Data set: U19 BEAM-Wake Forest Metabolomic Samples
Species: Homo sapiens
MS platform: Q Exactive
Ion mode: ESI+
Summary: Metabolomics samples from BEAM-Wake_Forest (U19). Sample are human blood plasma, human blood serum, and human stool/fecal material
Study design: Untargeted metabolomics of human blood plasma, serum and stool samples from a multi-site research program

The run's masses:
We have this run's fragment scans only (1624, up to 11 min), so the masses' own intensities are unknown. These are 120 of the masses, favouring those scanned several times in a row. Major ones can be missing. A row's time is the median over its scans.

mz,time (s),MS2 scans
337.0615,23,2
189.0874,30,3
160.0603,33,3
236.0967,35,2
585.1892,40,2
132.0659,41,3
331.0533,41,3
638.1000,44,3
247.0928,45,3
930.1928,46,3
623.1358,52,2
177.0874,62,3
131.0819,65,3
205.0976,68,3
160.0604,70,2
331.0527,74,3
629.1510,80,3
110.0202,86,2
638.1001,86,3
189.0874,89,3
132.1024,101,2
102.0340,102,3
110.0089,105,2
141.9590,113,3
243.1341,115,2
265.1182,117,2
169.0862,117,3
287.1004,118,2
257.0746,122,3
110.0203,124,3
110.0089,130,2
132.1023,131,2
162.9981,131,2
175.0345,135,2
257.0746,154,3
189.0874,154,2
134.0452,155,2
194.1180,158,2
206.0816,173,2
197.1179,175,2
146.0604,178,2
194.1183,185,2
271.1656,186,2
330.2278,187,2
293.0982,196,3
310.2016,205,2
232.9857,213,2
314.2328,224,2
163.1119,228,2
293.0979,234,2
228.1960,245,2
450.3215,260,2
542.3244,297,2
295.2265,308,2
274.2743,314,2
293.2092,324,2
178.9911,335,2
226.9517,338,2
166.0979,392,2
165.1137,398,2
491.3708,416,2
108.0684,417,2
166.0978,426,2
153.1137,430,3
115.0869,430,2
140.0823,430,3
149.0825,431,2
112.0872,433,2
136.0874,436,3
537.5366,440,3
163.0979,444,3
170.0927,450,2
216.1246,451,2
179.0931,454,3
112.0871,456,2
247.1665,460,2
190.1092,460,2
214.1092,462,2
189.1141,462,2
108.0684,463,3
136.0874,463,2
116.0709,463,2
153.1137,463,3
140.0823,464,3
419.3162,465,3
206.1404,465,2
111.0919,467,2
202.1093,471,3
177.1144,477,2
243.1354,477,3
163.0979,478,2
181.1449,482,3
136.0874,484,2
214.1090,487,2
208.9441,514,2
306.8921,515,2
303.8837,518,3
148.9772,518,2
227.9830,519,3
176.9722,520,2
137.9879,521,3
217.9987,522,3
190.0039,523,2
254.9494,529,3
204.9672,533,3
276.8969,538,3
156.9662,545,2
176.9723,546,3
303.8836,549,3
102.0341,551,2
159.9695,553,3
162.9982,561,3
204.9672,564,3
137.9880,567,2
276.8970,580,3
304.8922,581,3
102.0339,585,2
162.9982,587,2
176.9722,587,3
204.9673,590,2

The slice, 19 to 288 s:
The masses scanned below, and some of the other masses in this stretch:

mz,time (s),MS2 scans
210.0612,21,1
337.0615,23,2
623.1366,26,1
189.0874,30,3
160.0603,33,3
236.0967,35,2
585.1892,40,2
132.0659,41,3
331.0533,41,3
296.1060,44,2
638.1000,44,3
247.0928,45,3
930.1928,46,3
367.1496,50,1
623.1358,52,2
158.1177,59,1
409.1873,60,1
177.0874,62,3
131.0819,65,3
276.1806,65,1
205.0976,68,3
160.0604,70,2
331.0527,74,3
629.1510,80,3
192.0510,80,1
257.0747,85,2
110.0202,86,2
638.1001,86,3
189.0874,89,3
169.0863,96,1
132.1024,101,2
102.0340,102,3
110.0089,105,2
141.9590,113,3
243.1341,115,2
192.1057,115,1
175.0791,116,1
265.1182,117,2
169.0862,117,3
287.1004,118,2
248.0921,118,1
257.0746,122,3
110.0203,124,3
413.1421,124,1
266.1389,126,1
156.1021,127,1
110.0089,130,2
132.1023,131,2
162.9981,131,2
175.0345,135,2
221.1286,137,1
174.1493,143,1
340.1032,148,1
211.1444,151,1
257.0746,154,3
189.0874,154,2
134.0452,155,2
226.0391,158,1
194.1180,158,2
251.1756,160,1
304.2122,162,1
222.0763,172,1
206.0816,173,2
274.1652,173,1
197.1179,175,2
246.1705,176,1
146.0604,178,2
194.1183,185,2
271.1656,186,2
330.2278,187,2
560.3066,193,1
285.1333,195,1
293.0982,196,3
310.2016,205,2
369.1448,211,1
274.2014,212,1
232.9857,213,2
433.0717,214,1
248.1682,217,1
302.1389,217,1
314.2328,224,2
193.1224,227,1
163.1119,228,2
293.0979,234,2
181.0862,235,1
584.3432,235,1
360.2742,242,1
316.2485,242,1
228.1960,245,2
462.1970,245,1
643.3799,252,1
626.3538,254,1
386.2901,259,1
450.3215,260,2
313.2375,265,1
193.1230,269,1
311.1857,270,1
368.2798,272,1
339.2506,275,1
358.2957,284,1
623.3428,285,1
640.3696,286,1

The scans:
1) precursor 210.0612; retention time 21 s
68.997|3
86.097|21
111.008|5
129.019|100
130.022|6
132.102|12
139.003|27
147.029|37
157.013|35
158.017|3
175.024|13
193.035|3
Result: Ion formula C6H12NO7+; adduct and structure open. (p = 1.00). Class: Carboxylic acids and derivatives.
Peaks: 111.008: C5H3O3+ | 129.019: C5H5O4+ | 147.029: C5H7O5+ (loss of CH5NO2) | 157.013: C6H5O5+ (loss of 2 H2O + NH3) | 175.024: C6H7O6+ (loss of H2O + NH3)

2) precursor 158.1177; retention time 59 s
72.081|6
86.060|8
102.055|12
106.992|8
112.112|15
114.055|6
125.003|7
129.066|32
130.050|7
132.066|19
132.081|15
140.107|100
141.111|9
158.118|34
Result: C8H16NO2+; most likely C8H15NO2 as [M+H]+. No structure assigned. (p = 0.92).
Peaks: 72.081: C4H10N+ (loss of C4H6O2) | 86.060: C4H8NO+ (loss of C4H8O) | 102.055: C4H8NO2+ (loss of C4H8) | 112.112: C7H14N+ (loss of CH2O2) | 114.055: C5H8NO2+ (loss of C3H8) | 140.107: C8H14NO+ (loss of H2O) | 158.118: precursor

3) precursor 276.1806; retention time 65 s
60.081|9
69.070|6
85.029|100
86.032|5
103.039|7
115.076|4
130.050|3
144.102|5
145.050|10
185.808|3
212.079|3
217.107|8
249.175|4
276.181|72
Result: Level 3: CAR 6:0;O | C13H25NO5 | [M+H]+.
Peaks: 60.081: C3H10N+ | 69.070: C5H9+ | 85.029: C4H5O2+ | 103.039: C4H7O3+ | 115.076: C6H11O2+ | 144.102: C7H14NO2+ | 145.050: C6H9O4+ | 217.107: C10H17O5+ (loss of C3H9N) | 276.181: precursor

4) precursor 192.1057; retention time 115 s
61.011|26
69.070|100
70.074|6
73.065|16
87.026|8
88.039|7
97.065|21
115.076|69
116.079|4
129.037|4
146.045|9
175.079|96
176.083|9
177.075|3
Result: Ion formula C8H18NO2S+; adduct and structure open. (p = 1.00).
Peaks: 61.011: C2H5S+ | 69.070: C5H9+ | 73.065: C4H9O+ | 87.026: C4H7S+ | 88.039: C3H6NO2+ | 97.065: C6H9O+ | 115.076: C6H11O2+ (loss of C2H7NS) | 175.079: C8H15O2S+ (loss of NH3)

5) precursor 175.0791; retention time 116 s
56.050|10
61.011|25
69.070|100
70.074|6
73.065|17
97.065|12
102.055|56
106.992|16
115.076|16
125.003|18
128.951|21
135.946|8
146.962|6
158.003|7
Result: Ion formula C8H15O2S+; adduct and structure open. This ion alone may not settle the call. (p = 0.97).
Peaks: 61.011: C2H5S+ | 69.070: C5H9+ | 73.065: C4H9O+ | 97.065: C6H9O+ (loss of C2H6OS) | 115.076: C6H11O2+ (loss of C2H4S)

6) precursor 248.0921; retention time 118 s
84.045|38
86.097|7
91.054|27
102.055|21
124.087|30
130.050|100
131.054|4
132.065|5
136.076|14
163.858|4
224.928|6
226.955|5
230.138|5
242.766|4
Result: Ion formula C13H14NO4+; adduct and structure open. (p = 0.97).
Peaks: 84.045: C4H6NO+ | 91.054: C7H7+ | 102.055: C4H8NO2+ | 130.050: C5H8NO3+ | 132.065: C5H10NO3+ | 136.076: C8H10NO+

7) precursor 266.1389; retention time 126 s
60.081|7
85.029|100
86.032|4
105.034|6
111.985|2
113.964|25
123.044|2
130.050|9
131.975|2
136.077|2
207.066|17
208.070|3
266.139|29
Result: Ion formula C14H20NO4+; adduct and structure open. (p = 1.00).
Peaks: 60.081: C3H10N+ | 85.029: C4H5O2+ | 105.034: C7H5O+ | 130.050: C5H8NO3+ | 207.066: C11H11O4+ (loss of C3H9N) | 266.139: precursor

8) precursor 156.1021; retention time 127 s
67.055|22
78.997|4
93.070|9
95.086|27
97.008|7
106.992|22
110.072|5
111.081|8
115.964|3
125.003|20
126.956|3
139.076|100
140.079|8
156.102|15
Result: Ion formula C8H14NO2+; adduct and structure open. (p = 0.98).
Peaks: 67.055: C5H7+ (loss of C3H7NO2) | 93.070: C7H9+ (loss of CH5NO2) | 95.086: C7H11+ (loss of CH3NO2) | 111.081: C7H11O+ (loss of CH3NO) | 139.076: C8H11O2+ (loss of NH3) | 156.102: precursor

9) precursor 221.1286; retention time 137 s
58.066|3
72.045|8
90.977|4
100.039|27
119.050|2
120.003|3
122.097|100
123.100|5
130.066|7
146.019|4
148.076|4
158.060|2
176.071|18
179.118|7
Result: C12H17N2O2+; most likely C12H16N2O2 as [M+H]+. No structure assigned. (p = 0.97). Class: Carboxylic acids and derivatives.
Peaks: 72.045: C3H6NO+ | 100.039: C4H6NO2+ | 122.097: C8H12N+ (loss of C4H5NO2) | 130.066: C9H8N+ (loss of C3H9NO2) | 176.071: C10H10NO2+ (loss of C2H7N) | 179.118: C10H15N2O+ (loss of C2H2O)

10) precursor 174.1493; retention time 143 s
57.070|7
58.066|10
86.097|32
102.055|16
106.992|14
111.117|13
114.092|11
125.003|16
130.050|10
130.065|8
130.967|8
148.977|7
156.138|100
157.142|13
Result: C9H20NO2+; most likely C9H19NO2 as [M+H]+. No structure assigned. (p = 0.83).
Peaks: 57.070: C4H9+ | 58.066: C3H8N+ | 86.097: C5H12N+ (loss of C4H8O2) | 102.055: C4H8NO2+ (loss of C5H12) | 111.117: C8H15+ (loss of CH5NO2) | 114.092: C6H12NO+ (loss of C3H8O) | 156.138: C9H18NO+ (loss of H2O)

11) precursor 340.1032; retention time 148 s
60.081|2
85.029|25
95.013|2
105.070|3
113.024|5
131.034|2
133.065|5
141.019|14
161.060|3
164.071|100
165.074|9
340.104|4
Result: Ion formula C15H18NO8+; adduct and structure open. (p = 1.00).
Peaks: 85.029: C4H5O2+ | 113.024: C5H5O3+ | 133.065: C9H9O+ | 141.019: C6H5O4+ | 164.071: C9H10NO2+ | 340.104: precursor

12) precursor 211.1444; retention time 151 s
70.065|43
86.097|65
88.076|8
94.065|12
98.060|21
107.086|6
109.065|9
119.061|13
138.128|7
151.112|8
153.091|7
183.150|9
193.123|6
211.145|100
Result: Ion formula C11H19N2O2+; adduct and structure open. (p = 1.00).
Peaks: 70.065: C4H8N+ | 86.097: C5H12N+ | 88.076: C4H10NO+ | 94.065: C6H8N+ | 98.060: C5H8NO+ | 107.086: C8H11+ | 109.065: C7H9O+ | 138.128: C9H16N+ (loss of C2H3NO2) | 151.112: C10H15O+ (loss of CH4N2O) | 153.091: C9H13O2+ (loss of C2H6N2) | 183.150: C10H19N2O+ (loss of CO) | 211.145: precursor

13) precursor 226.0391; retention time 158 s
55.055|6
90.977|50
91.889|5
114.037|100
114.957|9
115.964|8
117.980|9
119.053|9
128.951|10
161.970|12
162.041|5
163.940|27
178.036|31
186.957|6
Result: C7H16NOS3+; most likely C7H15NOS3 as [M+H]+. No structure assigned. (p = 0.93).
Chance of each structure for C7H15NOS3 [M+H]+: methyl N-(4-methylsulfinylbutyl)carbamodithioate, CSC(=S)NCCCCS(C)=O (0.33) | other (0.67)
Peaks: 55.055: C4H7+ | 114.037: C5H8NS+ | 119.053: C5H11OS+ | 162.041: C6H12NS2+ (loss of CH4OS) | 178.036: C6H12NOS2+ (loss of CH4S)

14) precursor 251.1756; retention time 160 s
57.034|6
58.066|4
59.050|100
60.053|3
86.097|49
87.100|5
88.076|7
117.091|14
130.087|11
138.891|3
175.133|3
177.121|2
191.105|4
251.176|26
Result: Ion formula C14H23N2O2+; adduct and structure open. (p = 1.00).
Chance of each structure for C14H22N2O2 [M+H]+: Lidocaine-N-Oxide, CC[N+]([O-])(CC)CC(=O)Nc1c(C)cccc1C (0.13) | other (0.87)
Peaks: 57.034: C3H5O+ | 59.050: C3H7O+ | 86.097: C5H12N+ | 88.076: C4H10NO+ | 117.091: C6H13O2+ | 130.087: C6H12NO2+ | 251.176: precursor

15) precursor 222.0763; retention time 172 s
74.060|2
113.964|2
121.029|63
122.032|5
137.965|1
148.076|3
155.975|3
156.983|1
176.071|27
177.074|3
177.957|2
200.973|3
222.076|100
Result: C11H12NO4+; most likely C11H11NO4 as [M+H]+. No structure assigned. (p = 0.97).
Chance of each structure for C11H11NO4 [M+H]+: Vulnibactin 2, CC1OC(c2ccccc2O)=NC1C(=O)O (0.39) | CC1(C(=O)O)COC(c2ccccc2O)=N1 (0.23) | other (0.38)
Peaks: 121.029: C7H5O2+ | 176.071: C10H10NO2+ (loss of CH2O2) | 222.076: precursor

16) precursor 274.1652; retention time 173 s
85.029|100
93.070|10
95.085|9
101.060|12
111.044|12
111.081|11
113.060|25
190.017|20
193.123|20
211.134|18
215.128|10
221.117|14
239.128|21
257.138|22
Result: Ion formula C13H24NO5+; adduct and structure open. (p = 0.99).
Peaks: 85.029: C4H5O2+ | 93.070: C7H9+ | 95.085: C7H11+ | 101.060: C5H9O2+ | 111.044: C6H7O2+ | 111.081: C7H11O+ | 113.060: C6H9O2+ | 193.123: C12H17O2+ | 211.134: C12H19O3+ (loss of CH5NO2) | 215.128: C11H19O4+ (loss of C2H5NO) | 221.117: C13H17O3+ (loss of 2 H2O + NH3) | 239.128: C13H19O4+ (loss of H2O + NH3) | 257.138: C13H21O5+ (loss of NH3)

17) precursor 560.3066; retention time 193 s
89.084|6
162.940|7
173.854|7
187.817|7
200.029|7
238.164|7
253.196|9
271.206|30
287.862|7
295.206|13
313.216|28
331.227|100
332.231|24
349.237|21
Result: C27H46NO11+; most likely C27H42O11 as [M+NH4]+. No structure assigned. (p = 0.92). Class: Steroids and steroid derivatives.
Chance of each structure for C27H42O11 [M+NH4]+: Cortolone-3-glucuronide, CC12CC(OC3OC(C(=O)O)C(O)C(O)C3O)CCC1CCC1C2C(=O)CC2(C)C1CCC2(O)C(O)CO (0.44) | CC12CCC(OC3OC(C(=O)O)C(O)C(O)C3O)CC1CCC1C2C(=O)CC2(C)C1CCC2(O)C(O)CO (0.18) | other (0.38)
Peaks: 253.196: C19H25+ | 271.206: C19H27O+ | 295.206: C21H27O+ | 331.227: C21H31O3+ | 349.237: C21H33O4+

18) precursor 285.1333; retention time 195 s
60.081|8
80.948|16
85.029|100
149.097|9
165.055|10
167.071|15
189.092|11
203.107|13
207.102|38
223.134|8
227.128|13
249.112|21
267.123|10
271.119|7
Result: C14H21O6+; most likely C14H20O6 as [M+H]+. No structure assigned. (p = 0.95).
Chance of each structure for C14H20O6 [M+H]+: Cc1c(CCCC(C)O)oc(CCC(=O)O)c1C(=O)O (0.11) | other (0.89)
Peaks: 85.029: C4H5O2+ | 149.097: C10H13O+ | 165.055: C9H9O3+ | 167.071: C9H11O3+ | 189.092: C12H13O2+ | 203.107: C13H15O2+ | 207.102: C12H15O3+ (loss of C2H6O3) | 223.134: C13H19O3+ (loss of CH2O3) | 227.128: C12H19O4+ (loss of C2H2O2) | 249.112: C14H17O4+ (loss of 2 H2O) | 267.123: C14H19O5+ (loss of H2O) | 271.119: C13H19O6+ (loss of CH2)

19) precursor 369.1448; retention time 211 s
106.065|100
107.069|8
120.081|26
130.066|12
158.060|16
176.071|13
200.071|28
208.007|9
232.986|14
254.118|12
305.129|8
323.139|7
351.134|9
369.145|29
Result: C20H21N2O5+; most likely C20H20N2O5 as [M+H]+. No structure assigned. (p = 0.98).
Chance of each structure for C20H20N2O5 [M+H]+: O=C(O)CC(N=Cc1ccccc1)C(=O)NC(Cc1ccccc1)C(=O)O (in silico) (0.13) | O=C(O)CC1NC(c2ccccc2)N(C(Cc2ccccc2)C(=O)O)C1=O (in silico) (0.05) | other (0.82)
Peaks: 106.065: C7H8N+ | 120.081: C8H10N+ | 130.066: C9H8N+ | 158.060: C10H8NO+ | 176.071: C10H10NO2+ | 200.071: C12H10NO2+ | 254.118: C16H16NO2+ | 305.129: C19H17N2O2+ (loss of CH2O2 + H2O) | 323.139: C19H19N2O3+ (loss of CH2O2) | 351.134: C20H19N2O4+ (loss of H2O) | 369.145: precursor

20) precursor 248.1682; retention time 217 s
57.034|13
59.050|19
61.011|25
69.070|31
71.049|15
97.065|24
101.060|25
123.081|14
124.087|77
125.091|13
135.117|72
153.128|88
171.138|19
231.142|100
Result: Ion formula C12H26NO2S+; adduct and structure open. (p = 0.93).
Peaks: 57.034: C3H5O+ | 59.050: C3H7O+ | 61.011: C2H5S+ | 69.070: C5H9+ | 71.049: C4H7O+ | 97.065: C6H9O+ | 101.060: C5H9O2+ | 123.081: C8H11O+ | 135.117: C10H15+ | 153.128: C10H17O+ | 171.138: C10H19O2+ (loss of C2H7NS) | 231.142: C12H23O2S+ (loss of NH3)

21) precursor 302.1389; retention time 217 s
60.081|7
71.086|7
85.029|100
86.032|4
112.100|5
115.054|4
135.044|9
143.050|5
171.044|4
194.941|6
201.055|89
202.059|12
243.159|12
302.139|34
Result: Ion formula C17H20NO4+; adduct and structure open. (p = 1.00). Class: Benzodioxoles.
Peaks: 60.081: C3H10N+ | 71.086: C5H11+ | 85.029: C4H5O2+ | 135.044: C8H7O2+ | 143.050: C10H7O+ | 171.044: C11H7O2+ | 201.055: C12H9O3+ | 302.139: precursor

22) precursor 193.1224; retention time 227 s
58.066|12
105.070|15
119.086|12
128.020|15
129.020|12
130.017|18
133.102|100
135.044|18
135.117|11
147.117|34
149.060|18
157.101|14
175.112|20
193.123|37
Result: Ion formula C12H17O2+; adduct and structure open. (p = 1.00).
Peaks: 105.070: C8H9+ (loss of C4H8O2) | 119.086: C9H11+ (loss of C3H6O2) | 133.102: C10H13+ (loss of C2H4O2) | 135.044: C8H7O2+ (loss of C4H10) | 135.117: C10H15+ (loss of C2H2O2) | 147.117: C11H15+ (loss of CH2O2) | 149.060: C9H9O2+ (loss of C3H8) | 157.101: C12H13+ (loss of 2 H2O) | 175.112: C12H15O+ (loss of H2O) | 193.123: precursor

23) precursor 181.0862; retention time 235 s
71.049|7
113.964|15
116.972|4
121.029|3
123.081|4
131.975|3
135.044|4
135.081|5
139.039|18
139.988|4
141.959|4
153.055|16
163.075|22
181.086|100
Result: Ion formula C10H13O3+; adduct and structure open. (p = 0.94).
Peaks: 71.049: C4H7O+ | 121.029: C7H5O2+ (loss of C3H8O) | 123.081: C8H11O+ (loss of C2H2O2) | 135.044: C8H7O2+ (loss of C2H6O) | 135.081: C9H11O+ (loss of CH2O2) | 139.039: C7H7O3+ (loss of C3H6) | 153.055: C8H9O3+ (loss of C2H4) | 163.075: C10H11O2+ (loss of H2O) | 181.086: precursor

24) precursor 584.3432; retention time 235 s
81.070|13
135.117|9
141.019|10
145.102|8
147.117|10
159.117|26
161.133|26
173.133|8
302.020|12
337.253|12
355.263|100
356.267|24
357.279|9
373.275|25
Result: C30H50NO10+; most likely C30H46O10 as [M+NH4]+. No structure assigned. (p = 0.92).
Peaks: 81.070: C6H9+ | 135.117: C10H15+ | 141.019: C6H5O4+ | 145.102: C11H13+ | 147.117: C11H15+ | 159.117: C12H15+ | 161.133: C12H17+ | 173.133: C13H17+ | 355.263: C24H35O2+ | 357.279: C24H37O2+ | 373.275: C24H37O3+

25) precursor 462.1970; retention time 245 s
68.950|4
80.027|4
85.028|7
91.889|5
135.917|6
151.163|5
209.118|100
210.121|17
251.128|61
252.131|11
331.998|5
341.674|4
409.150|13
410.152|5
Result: C20H32NO11+; most likely C20H28O11 as [M+NH4]+. No structure assigned. (p = 0.96).
Peaks: 85.028: C4H5O2+ | 209.118: C12H17O3+ | 251.128: C14H19O4+ | 409.150: C20H25O9+ (loss of 2 H2O + NH3)

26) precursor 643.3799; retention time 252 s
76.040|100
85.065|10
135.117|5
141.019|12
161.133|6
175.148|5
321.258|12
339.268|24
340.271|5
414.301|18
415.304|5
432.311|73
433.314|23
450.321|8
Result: Tentatively Glycochenodeoxycholic acid 3-glucuronide, CC(CCC(=O)NCC(=O)O)C1CCC2C3C(O)CC4CC(OC5OC(C(=O)O)C(O)C(O)C5O)CCC4(C)C3CCC12C or a related isomer (C32H51NO11, [M+NH4]+). (p = 0.53). Class: Steroids and steroid derivatives.
Chance of each structure for C32H51NO11 [M+NH4]+: Glycochenodeoxycholic acid 3-glucuronide, CC(CCC(=O)NCC(=O)O)C1CCC2C3C(O)CC4CC(OC5OC(C(=O)O)C(O)C(O)C5O)CCC4(C)C3CCC12C (0.33) | other (0.67)
Peaks: 76.040: C2H6NO2+ | 85.065: C5H9O+ | 135.117: C10H15+ | 141.019: C6H5O4+ | 161.133: C12H17+ | 175.148: C13H19+ | 321.258: C24H33+ | 339.268: C24H35O+ | 414.301: C26H40NO3+ | 432.311: C26H42NO4+ | 450.321: C26H44NO5+

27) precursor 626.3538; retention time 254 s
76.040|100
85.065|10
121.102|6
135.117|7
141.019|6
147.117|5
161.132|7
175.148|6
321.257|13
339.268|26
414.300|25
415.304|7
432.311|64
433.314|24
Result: Comes out with scan 26, and together they fit one molecule, C32H51NO11, as [M+NH4]+ there and [M+H]+ here. The ion is then C32H52NO11+.
Chance of each structure for C32H51NO11 [M+H]+: Glycochenodeoxycholic acid 3-glucuronide, CC(CCC(=O)NCC(=O)O)C1CCC2C3C(O)CC4CC(OC5OC(C(=O)O)C(O)C(O)C5O)CCC4(C)C3CCC12C (0.17) | CC(CCC(=O)NCC(=O)O)C1CCC2C3CCC4CC(OC5OC(C(=O)O)C(O)C(O)C5O)CCC4(C)C3CC(O)C12C (in silico) (0.12) | other (0.71)
Peaks: 76.040: C2H6NO2+ | 85.065: C5H9O+ | 121.102: C9H13+ | 135.117: C10H15+ | 141.019: C6H5O4+ | 147.117: C11H15+ | 161.132: C12H17+ | 175.148: C13H19+ | 321.257: C24H33+ | 339.268: C24H35O+ | 414.300: C26H40NO3+ | 432.311: C26H42NO4+

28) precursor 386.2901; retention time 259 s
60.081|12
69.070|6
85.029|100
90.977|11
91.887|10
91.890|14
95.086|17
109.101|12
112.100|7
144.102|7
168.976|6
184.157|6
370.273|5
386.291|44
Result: Fragments are those of a acylcarnitine. Mass fits CAR 14:1;O, C21H39NO5, as [M+H]+.
Peaks: 60.081: C3H10N+ | 69.070: C5H9+ | 85.029: C4H5O2+ | 95.086: C7H11+ | 109.101: C8H13+ | 144.102: C7H14NO2+ | 386.291: precursor

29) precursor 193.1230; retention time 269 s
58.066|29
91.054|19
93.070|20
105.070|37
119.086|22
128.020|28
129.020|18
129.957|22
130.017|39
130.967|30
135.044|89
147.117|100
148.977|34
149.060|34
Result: Ion formula C12H17O2+; adduct and structure open. (p = 0.93).
Chance of each structure for C12H16O2 [M+H]+: Senkyunolide A, CCCCC1OC(=O)C2=C1CCC=C2 (0.08) | ibufenac, CC(C)Cc1ccc(CC(=O)O)cc1 (0.05) | other (0.87)
Peaks: 91.054: C7H7+ | 93.070: C7H9+ | 105.070: C8H9+ (loss of C4H8O2) | 119.086: C9H11+ (loss of C3H6O2) | 135.044: C8H7O2+ (loss of C4H10) | 147.117: C11H15+ (loss of CH2O2) | 149.060: C9H9O2+ (loss of C3H8)

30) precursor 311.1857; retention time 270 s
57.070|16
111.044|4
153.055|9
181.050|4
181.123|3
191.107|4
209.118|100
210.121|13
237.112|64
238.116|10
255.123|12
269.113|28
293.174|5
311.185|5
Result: Best ion formula, uncertain: C17H27O5+. (p = 0.83).
Peaks: 57.070: C4H9+ | 153.055: C8H9O3+ | 181.050: C9H9O4+ | 209.118: C12H17O3+ | 237.112: C13H17O4+ (loss of C4H10O) | 255.123: C13H19O5+ (loss of C4H8) | 293.174: C17H25O4+ (loss of H2O) | 311.185: precursor

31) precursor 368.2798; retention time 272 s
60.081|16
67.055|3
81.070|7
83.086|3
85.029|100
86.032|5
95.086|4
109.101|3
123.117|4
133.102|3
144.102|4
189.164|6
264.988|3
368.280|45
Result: Ion formula C21H38NO4+; adduct and structure open. (p = 1.00).
Peaks: 60.081: C3H10N+ | 81.070: C6H9+ | 85.029: C4H5O2+ | 123.117: C9H15+ | 144.102: C7H14NO2+ | 189.164: C14H21+ | 368.280: precursor

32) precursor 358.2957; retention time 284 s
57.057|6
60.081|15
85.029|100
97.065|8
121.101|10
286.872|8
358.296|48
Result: Ion formula C20H40NO4+; adduct and structure open. (p = 1.00). Class: Fatty Acyls.
Peaks: 60.081: C3H10N+ | 85.029: C4H5O2+ | 97.065: C6H9O+ | 121.101: C9H13+ | 358.296: precursor

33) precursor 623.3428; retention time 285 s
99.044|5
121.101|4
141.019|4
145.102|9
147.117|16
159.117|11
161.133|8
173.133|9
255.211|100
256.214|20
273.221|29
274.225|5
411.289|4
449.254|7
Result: C33H51O11+; most likely C33H50O11 as [M+H]+. No structure assigned. (p = 0.95).
Chance of each structure for C33H50O11 [M+H]+: CC1C2C(CC3C4CCC5CC(OC6OC(C(=O)O)C(O)C(O)C6O)CCC5(C)C4CCC32C)OC12CCC(C(=O)O)CO2 (in silico) (0.14) | other (0.86)
Peaks: 99.044: C5H7O2+ | 141.019: C6H5O4+ | 145.102: C11H13+ | 147.117: C11H15+ | 159.117: C12H15+ | 161.133: C12H17+ | 173.133: C13H17+ | 255.211: C19H27+ | 273.221: C19H29O+ | 449.254: C25H37O7+

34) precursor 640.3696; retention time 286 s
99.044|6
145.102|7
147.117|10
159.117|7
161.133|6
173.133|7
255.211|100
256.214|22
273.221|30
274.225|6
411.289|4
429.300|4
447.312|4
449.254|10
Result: Appears at about the same time as scan 33, and the two masses fit one molecule, C33H50O11, as [M+H]+ there and [M+NH4]+ here. The ion is then C33H54NO11+.
Peaks: 99.044: C5H7O2+ | 145.102: C11H13+ | 147.117: C11H15+ | 159.117: C12H15+ | 161.133: C12H17+ | 173.133: C13H17+ | 255.211: C19H27+ | 273.221: C19H29O+ | 411.289: C27H39O3+ | 429.300: C27H41O4+ | 447.312: C27H43O5+ | 449.254: C25H37O7+

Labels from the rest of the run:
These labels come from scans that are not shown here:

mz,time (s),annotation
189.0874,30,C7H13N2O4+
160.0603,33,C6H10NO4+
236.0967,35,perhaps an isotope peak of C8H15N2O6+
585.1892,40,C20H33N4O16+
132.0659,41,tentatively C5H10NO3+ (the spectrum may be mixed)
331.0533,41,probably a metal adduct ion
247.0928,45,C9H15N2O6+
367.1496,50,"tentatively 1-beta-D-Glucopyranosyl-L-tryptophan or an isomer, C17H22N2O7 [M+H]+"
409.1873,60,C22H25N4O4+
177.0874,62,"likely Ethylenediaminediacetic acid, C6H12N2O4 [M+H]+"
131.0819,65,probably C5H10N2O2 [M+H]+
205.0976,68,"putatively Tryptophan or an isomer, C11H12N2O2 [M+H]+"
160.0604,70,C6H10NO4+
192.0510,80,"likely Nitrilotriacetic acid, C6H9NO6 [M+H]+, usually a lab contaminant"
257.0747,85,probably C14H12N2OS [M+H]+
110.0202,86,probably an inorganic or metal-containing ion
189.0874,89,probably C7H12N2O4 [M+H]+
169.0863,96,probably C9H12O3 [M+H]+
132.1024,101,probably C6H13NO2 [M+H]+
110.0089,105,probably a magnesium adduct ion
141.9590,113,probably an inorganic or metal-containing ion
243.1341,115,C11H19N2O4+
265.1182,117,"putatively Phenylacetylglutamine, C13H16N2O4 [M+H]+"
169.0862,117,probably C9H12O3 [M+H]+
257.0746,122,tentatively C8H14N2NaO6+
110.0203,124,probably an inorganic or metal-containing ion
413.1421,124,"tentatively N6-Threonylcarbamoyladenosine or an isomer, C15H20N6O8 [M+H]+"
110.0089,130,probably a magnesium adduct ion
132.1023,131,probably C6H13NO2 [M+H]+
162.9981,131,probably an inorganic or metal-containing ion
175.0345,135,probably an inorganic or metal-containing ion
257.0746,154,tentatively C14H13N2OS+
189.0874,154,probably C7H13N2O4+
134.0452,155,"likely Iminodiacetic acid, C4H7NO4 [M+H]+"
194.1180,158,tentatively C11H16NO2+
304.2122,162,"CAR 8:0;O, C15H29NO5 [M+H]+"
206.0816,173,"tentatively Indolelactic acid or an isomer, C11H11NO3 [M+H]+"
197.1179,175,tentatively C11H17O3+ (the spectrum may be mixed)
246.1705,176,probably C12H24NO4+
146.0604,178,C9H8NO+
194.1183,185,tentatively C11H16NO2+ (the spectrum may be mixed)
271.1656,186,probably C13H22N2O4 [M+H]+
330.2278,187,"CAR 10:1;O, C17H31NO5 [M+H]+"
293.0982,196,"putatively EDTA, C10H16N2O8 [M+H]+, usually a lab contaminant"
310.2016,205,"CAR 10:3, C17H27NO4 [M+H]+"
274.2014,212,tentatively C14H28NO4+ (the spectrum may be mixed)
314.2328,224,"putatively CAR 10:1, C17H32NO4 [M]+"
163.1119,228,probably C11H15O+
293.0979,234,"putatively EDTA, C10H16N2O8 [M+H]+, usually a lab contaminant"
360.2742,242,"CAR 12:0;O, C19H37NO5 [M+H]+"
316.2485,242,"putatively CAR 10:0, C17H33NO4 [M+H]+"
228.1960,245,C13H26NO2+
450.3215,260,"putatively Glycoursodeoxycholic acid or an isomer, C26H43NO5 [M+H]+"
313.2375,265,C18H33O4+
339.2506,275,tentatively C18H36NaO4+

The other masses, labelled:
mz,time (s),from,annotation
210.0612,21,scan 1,C6H12NO7+
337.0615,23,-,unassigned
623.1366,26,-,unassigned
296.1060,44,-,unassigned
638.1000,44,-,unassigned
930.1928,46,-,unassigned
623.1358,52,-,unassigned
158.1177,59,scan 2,probably C8H15NO2 [M+H]+
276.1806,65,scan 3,"CAR 6:0;O, C13H25NO5 [M+H]+"
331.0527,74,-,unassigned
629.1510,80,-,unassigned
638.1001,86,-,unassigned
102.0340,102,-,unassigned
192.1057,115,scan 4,C8H18NO2S+
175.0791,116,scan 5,probably C8H15O2S+
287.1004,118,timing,probably [M+Na]+ of the molecule that gives 265.1182 (putatively Phenylacetylglutamine)
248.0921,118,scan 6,C13H14NO4+
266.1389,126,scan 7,C14H20NO4+
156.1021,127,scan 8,C8H14NO2+
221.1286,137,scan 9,probably C12H16N2O2 [M+H]+
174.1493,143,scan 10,probably C9H19NO2 [M+H]+
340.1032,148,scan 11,C15H18NO8+
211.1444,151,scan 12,C11H19N2O2+
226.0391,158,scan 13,probably C7H15NOS3 [M+H]+
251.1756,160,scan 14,C14H23N2O2+
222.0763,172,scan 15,probably C11H11NO4 [M+H]+
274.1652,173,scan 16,C13H24NO5+
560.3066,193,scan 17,probably C27H42O11 [M+NH4]+
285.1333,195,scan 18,probably C14H20O6 [M+H]+
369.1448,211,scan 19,probably C20H20N2O5 [M+H]+
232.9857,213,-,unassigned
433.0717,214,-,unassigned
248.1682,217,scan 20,C12H26NO2S+
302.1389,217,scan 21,C17H20NO4+
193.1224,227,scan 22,C12H17O2+
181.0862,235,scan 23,C10H13O3+
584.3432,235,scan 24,probably C30H46O10 [M+NH4]+
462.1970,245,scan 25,probably C20H28O11 [M+NH4]+
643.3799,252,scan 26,"tentatively Glycochenodeoxycholic acid 3-glucuronide or an isomer, C32H51NO11 [M+NH4]+"
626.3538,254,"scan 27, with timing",probably [M+H]+ of the molecule that gives 643.3799 (tentatively Glycochenodeoxycholic acid 3-glucuronide or an isomer)
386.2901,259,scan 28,"CAR 14:1;O, C21H39NO5 [M+H]+"
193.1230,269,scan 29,C12H17O2+
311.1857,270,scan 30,tentatively C17H27O5+
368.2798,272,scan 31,C21H38NO4+
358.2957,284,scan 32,C20H40NO4+
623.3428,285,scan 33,probably C33H50O11 [M+H]+
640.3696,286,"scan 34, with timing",probably [M+NH4]+ of the molecule that gives 623.3428 (C33H50O11)

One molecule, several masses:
- At 117 s, 2 masses probably come from one molecule, putatively Phenylacetylglutamine (C13H16N2O4): 265.1182 [M+H]+ and 287.1004 [M+Na]+.
- At 252 s, 2 masses probably come from one molecule, tentatively Glycochenodeoxycholic acid 3-glucuronide or an isomer (C32H51NO11): 643.3799 [M+NH4]+ and 626.3538 [M+H]+.
- At 285 s, 2 masses probably come from one molecule, C33H50O11: 623.3428 [M+H]+ and 640.3696 [M+NH4]+.